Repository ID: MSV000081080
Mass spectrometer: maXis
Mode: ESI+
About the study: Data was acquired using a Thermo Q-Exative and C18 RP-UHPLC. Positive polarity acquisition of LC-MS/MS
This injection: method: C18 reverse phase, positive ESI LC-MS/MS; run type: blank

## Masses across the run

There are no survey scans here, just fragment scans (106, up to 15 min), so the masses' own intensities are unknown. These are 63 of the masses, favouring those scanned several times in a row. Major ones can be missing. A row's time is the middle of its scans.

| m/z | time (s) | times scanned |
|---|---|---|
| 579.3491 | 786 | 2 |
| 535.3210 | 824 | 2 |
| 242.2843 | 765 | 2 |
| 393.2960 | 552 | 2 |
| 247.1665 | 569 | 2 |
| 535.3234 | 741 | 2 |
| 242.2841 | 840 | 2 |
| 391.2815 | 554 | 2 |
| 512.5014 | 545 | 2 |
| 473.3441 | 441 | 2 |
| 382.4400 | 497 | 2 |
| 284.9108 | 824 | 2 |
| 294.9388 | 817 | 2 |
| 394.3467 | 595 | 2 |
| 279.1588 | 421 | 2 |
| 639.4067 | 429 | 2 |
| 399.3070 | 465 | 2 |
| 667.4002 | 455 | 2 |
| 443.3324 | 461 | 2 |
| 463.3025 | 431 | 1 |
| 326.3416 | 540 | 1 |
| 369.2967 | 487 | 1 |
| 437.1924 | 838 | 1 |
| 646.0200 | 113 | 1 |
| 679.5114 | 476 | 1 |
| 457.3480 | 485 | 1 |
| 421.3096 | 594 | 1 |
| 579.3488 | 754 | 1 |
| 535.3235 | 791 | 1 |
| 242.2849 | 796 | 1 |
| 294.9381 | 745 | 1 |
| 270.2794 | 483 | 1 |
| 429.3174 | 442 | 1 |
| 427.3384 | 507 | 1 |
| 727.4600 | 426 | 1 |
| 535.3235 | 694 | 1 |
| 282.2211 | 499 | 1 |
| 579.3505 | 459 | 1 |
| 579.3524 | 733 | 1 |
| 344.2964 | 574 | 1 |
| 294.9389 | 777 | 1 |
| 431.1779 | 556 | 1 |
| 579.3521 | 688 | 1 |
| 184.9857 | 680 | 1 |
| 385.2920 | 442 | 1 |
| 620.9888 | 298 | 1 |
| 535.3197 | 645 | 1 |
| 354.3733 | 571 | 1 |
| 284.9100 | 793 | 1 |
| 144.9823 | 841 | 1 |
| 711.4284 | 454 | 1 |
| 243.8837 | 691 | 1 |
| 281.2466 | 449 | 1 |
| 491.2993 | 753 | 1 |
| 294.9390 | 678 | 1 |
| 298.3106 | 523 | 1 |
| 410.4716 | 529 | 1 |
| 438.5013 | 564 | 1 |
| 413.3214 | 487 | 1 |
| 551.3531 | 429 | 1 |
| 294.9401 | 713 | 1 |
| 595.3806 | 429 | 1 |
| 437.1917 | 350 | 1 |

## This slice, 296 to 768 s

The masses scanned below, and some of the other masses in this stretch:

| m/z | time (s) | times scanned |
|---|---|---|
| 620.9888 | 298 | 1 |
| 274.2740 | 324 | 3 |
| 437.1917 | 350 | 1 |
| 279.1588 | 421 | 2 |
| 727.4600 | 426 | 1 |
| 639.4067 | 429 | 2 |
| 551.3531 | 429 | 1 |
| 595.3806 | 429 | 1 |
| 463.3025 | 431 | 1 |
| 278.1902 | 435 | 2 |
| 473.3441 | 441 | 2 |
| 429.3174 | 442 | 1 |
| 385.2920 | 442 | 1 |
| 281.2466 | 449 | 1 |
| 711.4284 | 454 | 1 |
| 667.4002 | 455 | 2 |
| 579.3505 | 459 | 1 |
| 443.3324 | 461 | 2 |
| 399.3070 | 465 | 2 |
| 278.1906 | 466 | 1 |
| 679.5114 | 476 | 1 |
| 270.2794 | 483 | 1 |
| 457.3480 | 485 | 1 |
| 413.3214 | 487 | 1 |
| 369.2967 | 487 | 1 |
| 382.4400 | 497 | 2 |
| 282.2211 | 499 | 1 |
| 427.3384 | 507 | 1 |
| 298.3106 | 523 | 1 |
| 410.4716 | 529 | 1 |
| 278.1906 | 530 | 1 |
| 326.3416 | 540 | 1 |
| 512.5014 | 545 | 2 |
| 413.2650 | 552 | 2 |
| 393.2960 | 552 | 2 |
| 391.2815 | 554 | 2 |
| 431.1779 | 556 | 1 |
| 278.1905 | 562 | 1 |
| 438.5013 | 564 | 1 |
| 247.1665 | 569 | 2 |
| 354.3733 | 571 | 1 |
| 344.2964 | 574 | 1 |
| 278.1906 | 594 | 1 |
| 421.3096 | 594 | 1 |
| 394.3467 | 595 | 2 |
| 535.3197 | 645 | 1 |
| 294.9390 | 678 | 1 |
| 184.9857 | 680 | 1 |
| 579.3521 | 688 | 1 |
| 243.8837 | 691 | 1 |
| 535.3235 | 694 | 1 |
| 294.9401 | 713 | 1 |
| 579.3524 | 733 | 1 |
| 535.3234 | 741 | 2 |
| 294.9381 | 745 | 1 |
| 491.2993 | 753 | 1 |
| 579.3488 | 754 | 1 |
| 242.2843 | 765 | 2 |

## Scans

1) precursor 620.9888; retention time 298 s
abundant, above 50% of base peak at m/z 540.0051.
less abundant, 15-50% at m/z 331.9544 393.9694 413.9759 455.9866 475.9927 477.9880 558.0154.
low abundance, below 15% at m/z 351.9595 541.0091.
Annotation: Likely inorganic or metal-containing ion.

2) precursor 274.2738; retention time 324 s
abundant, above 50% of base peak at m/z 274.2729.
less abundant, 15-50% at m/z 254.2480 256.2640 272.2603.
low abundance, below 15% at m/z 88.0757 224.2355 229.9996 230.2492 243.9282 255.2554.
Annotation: Best ion formula, uncertain: C16H36NO2+.

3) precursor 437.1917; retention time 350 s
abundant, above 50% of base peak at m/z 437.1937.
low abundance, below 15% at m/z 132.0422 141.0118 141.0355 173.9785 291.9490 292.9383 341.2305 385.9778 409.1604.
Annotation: Best ion formula, uncertain: C24H30NaO6+. This scan alone may not settle the call. Some main peaks are unassigned, so the spectrum may be mixed.

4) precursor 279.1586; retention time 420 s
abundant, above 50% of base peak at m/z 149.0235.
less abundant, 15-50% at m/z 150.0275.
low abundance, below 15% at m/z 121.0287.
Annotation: Tentatively Dibutyl phthalate, CCCCOC(=O)c1ccccc1C(=O)OCCCC or a related isomer (C16H22O4, [M+H]+).
Peak assignments: 121.0287 C7H5O2+ | 149.0235 C8H5O3+

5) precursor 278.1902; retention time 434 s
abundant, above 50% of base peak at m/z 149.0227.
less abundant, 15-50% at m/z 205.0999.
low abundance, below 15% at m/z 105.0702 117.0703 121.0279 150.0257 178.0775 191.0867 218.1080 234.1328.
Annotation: The ion is C20H24N+. Some main peaks are unassigned, so the spectrum may be mixed.

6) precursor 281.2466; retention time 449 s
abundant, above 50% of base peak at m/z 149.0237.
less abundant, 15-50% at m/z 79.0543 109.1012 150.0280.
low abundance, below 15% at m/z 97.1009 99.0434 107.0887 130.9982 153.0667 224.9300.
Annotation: Best ion formula, uncertain: C18H33O2+. This scan alone may not settle the call. Some main peaks are unassigned, so the spectrum may be mixed.

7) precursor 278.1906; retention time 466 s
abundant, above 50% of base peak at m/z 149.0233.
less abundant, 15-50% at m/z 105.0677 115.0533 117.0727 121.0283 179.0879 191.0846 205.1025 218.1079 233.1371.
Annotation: The ion is C20H24N+. Some main peaks are unassigned, so the spectrum may be mixed.

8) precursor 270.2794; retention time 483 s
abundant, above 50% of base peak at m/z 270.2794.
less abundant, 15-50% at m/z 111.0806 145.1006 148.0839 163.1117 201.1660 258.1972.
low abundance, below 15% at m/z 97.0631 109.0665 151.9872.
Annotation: Unassigned.

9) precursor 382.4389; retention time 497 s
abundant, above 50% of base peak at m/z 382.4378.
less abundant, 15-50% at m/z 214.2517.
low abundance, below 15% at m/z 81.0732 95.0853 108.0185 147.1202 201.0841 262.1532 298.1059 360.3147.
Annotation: Best ion formula, uncertain: C26H56N+. This scan alone may not settle the call.

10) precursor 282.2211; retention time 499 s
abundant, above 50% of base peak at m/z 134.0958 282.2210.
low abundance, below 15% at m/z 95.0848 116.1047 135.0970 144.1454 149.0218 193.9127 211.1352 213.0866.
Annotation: Tentatively DBDPA, CC(C)(C)c1ccc(Nc2ccc(C(C)(C)C)cc2)cc1 (C20H27N, [M+H]+).
Peak assignments: 95.0848 C7H11+ | 134.0958 C9H12N+ | 282.2210 C20H28N+ precursor
Structure candidates for C20H27N [M+H]+, most likely first: 0.52 DBDPA, CC(C)(C)c1ccc(Nc2ccc(C(C)(C)C)cc2)cc1 | 0.17 N-phenyl-4-(2,4,4-trimethylpentan-2-yl)aniline, CC(C)(C)CC(C)(C)c1ccc(Nc2ccccc2)cc1 | 0.31 none of these

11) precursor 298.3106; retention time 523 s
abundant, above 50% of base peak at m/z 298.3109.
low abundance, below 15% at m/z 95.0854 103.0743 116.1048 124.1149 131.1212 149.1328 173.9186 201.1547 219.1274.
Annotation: Best ion formula, uncertain: C19H40NO+.

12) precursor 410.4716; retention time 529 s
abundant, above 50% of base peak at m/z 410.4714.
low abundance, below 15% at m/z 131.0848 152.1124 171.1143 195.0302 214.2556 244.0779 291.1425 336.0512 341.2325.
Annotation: Best ion formula, uncertain: C28H60N+.

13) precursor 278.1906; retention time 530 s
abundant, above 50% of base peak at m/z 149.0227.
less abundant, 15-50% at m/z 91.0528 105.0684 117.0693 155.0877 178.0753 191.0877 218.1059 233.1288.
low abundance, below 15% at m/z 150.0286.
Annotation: The ion is C20H24N+. Some main peaks are unassigned, so the spectrum may be mixed.

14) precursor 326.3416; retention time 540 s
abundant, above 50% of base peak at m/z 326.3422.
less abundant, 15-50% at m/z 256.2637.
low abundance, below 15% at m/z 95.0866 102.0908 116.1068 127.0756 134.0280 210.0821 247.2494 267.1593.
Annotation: Best ion formula, uncertain: C21H44NO+.

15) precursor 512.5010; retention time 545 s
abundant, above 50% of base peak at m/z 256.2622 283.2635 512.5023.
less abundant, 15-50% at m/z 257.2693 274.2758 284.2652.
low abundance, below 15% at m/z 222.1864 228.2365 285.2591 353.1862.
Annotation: The ion is C32H66NO3+. This scan alone may not settle the call.
Peak assignments: 222.1864 C14H24NO+ | 256.2622 C16H34NO+ | 274.2758 C16H36NO2+ | 283.2635 C18H35O2+ | 512.5023 C32H66NO3+ precursor

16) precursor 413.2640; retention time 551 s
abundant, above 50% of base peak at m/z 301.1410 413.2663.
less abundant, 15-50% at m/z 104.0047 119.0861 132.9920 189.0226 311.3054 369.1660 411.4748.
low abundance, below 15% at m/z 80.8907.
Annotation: Best ion formula, uncertain: C24H38NaO4+. This scan alone may not settle the call. Some main peaks are unassigned, so the spectrum may be mixed.

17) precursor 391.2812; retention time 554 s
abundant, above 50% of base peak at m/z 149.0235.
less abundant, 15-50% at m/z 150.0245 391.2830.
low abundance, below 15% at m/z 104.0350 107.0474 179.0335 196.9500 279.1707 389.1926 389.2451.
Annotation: C24H39O4+; most likely C24H38O4 as [M+H]+. No structure assigned. This scan alone may not settle the call.
Peak assignments: 149.0235 C8H5O3+ | 179.0335 C9H7O4+ | 391.2830 C24H39O4+ precursor
Structure candidates for C24H38O4 [M+H]+, most likely first: 0.04 2-hexadecoxycarbonylbenzoic acid, CCCCCCCCCCCCCCCCOC(=O)c1ccccc1C(=O)O | 0.04 Dioctyl Phthalate, CCCCCCCCOC(=O)c1ccccc1C(=O)OCCCCCCCC | 0.03 2-O-octan-3-yl 1-O-octyl benzene-1,2-dicarboxylate, CCCCCCCCOC(=O)c1ccccc1C(=O)OC(CC)CCCCC | 0.89 none of these

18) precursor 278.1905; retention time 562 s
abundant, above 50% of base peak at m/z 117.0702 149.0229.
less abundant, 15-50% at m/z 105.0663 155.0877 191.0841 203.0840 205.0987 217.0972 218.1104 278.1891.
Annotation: The ion is C20H24N+. This scan alone may not settle the call. Some main peaks are unassigned, so the spectrum may be mixed.

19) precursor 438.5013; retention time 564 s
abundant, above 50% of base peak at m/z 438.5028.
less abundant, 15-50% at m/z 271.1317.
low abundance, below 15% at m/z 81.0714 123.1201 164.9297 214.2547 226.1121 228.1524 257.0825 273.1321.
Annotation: Best ion formula, uncertain: C30H64N+. This scan alone may not settle the call.

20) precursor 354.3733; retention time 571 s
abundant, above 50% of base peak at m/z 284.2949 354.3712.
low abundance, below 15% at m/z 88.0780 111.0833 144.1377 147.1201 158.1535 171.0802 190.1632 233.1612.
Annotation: C23H48NO+; most likely C23H47NO as [M+H]+. No structure assigned.

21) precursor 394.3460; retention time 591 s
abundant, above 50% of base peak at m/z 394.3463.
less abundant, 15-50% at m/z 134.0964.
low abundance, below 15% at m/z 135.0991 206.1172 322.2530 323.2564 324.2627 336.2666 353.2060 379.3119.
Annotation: Tentatively DODPA, CC(C)(C)CC(C)(C)c1ccc(Nc2ccc(C(C)(C)CC(C)(C)C)cc2)cc1 or a related isomer (C28H43N, [M+H]+). This scan alone may not settle the call.
Peak assignments: 134.0964 C9H12N+ | 322.2530 C23H32N+ | 336.2666 C24H34N+ | 394.3463 C28H44N+ precursor
Structure candidates for C28H43N [M+H]+, most likely first: 0.46 DODPA, CC(C)(C)CC(C)(C)c1ccc(Nc2ccc(C(C)(C)CC(C)(C)C)cc2)cc1 | 0.05 CCC(C)CC(C)(C)c1ccc(Nc2ccc(C(C)(C)CC(C)(C)C)cc2)cc1 | 0.49 none of these

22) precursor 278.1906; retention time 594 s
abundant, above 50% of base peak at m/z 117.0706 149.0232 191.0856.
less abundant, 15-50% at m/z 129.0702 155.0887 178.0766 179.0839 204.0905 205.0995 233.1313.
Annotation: The ion is C20H24N+. Some main peaks are unassigned, so the spectrum may be mixed.

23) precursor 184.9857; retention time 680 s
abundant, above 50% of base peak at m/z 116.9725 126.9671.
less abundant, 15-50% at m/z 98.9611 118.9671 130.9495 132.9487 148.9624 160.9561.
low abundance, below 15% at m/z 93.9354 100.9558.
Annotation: Likely inorganic or metal-containing ion.

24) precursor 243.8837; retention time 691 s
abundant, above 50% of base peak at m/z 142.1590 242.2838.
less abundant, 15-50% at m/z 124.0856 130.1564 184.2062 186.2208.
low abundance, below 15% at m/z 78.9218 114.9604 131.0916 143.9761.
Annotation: No confident match or formula.

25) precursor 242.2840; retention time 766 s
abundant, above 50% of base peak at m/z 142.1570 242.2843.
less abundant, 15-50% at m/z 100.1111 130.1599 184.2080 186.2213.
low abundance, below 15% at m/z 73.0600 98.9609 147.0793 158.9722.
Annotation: The ion is C16H36N+. Some main peaks are unassigned, so the spectrum may be mixed.

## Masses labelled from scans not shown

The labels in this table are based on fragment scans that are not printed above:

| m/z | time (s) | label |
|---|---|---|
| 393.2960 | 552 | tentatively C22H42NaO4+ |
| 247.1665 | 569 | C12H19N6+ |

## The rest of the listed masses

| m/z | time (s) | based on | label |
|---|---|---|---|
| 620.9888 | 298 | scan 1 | probably an inorganic or metal-containing ion |
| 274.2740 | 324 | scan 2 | tentatively C16H36NO2+ |
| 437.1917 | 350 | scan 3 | tentatively C24H30NaO6+ (the spectrum may be mixed) |
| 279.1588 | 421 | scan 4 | tentatively Dibutyl phthalate or an isomer, C16H22O4 [M+H]+, usually a lab contaminant |
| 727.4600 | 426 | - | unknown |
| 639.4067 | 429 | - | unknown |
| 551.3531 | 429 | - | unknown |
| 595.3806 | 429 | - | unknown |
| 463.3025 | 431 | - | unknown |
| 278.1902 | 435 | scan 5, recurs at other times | probably C20H24N+ (the spectrum may be mixed) (perhaps background, or a peak's tail) |
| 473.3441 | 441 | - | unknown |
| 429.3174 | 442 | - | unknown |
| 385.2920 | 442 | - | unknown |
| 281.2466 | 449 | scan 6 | tentatively C18H33O2+ (the spectrum may be mixed) |
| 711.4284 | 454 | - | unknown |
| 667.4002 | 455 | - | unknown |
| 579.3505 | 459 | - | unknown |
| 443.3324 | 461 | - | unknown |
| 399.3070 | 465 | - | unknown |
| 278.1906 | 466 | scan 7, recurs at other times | probably C20H24N+ (the spectrum may be mixed) (perhaps background, or a peak's tail) |
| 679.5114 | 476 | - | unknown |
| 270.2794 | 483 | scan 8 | unknown |
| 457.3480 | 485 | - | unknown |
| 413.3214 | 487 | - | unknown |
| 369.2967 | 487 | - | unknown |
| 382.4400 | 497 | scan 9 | tentatively C26H56N+ |
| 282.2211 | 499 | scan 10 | tentatively DBDPA, C20H27N [M+H]+, usually a lab contaminant |
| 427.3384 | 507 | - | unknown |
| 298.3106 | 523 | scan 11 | tentatively C19H40NO+ |
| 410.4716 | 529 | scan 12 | tentatively C28H60N+ |
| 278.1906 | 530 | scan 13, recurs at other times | probably C20H24N+ (the spectrum may be mixed) (perhaps background, or a peak's tail) |
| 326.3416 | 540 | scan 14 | tentatively C21H44NO+ |
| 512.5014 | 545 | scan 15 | probably C32H66NO3+ |
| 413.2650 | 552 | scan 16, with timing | probably [M+Na]+ of the molecule that gives 391.2815 (C24H38O4) |
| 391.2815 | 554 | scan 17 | probably C24H38O4 [M+H]+ |
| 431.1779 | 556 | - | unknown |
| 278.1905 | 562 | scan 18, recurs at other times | probably C20H24N+ (the spectrum may be mixed) (perhaps background, or a peak's tail) |
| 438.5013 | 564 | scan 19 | tentatively C30H64N+ |
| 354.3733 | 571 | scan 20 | probably C23H47NO [M+H]+ |
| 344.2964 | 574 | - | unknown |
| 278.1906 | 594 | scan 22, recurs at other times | probably C20H24N+ (the spectrum may be mixed) (perhaps background, or a peak's tail) |
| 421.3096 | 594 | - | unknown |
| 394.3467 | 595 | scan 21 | tentatively DODPA or an isomer, C28H43N [M+H]+, usually a lab contaminant |
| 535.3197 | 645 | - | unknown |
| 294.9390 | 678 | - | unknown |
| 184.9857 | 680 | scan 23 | probably an inorganic or metal-containing ion |
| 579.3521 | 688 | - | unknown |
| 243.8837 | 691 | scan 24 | unknown |
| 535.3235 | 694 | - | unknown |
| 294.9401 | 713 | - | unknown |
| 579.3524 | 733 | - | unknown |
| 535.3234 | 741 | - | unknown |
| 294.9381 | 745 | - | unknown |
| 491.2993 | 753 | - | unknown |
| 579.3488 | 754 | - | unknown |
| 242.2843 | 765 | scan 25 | probably C16H36N+ (the spectrum may be mixed) |

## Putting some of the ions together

- At 554 s, 2 masses probably come from one molecule, C24H38O4: 391.2815 [M+H]+ and 413.2650 [M+Na]+.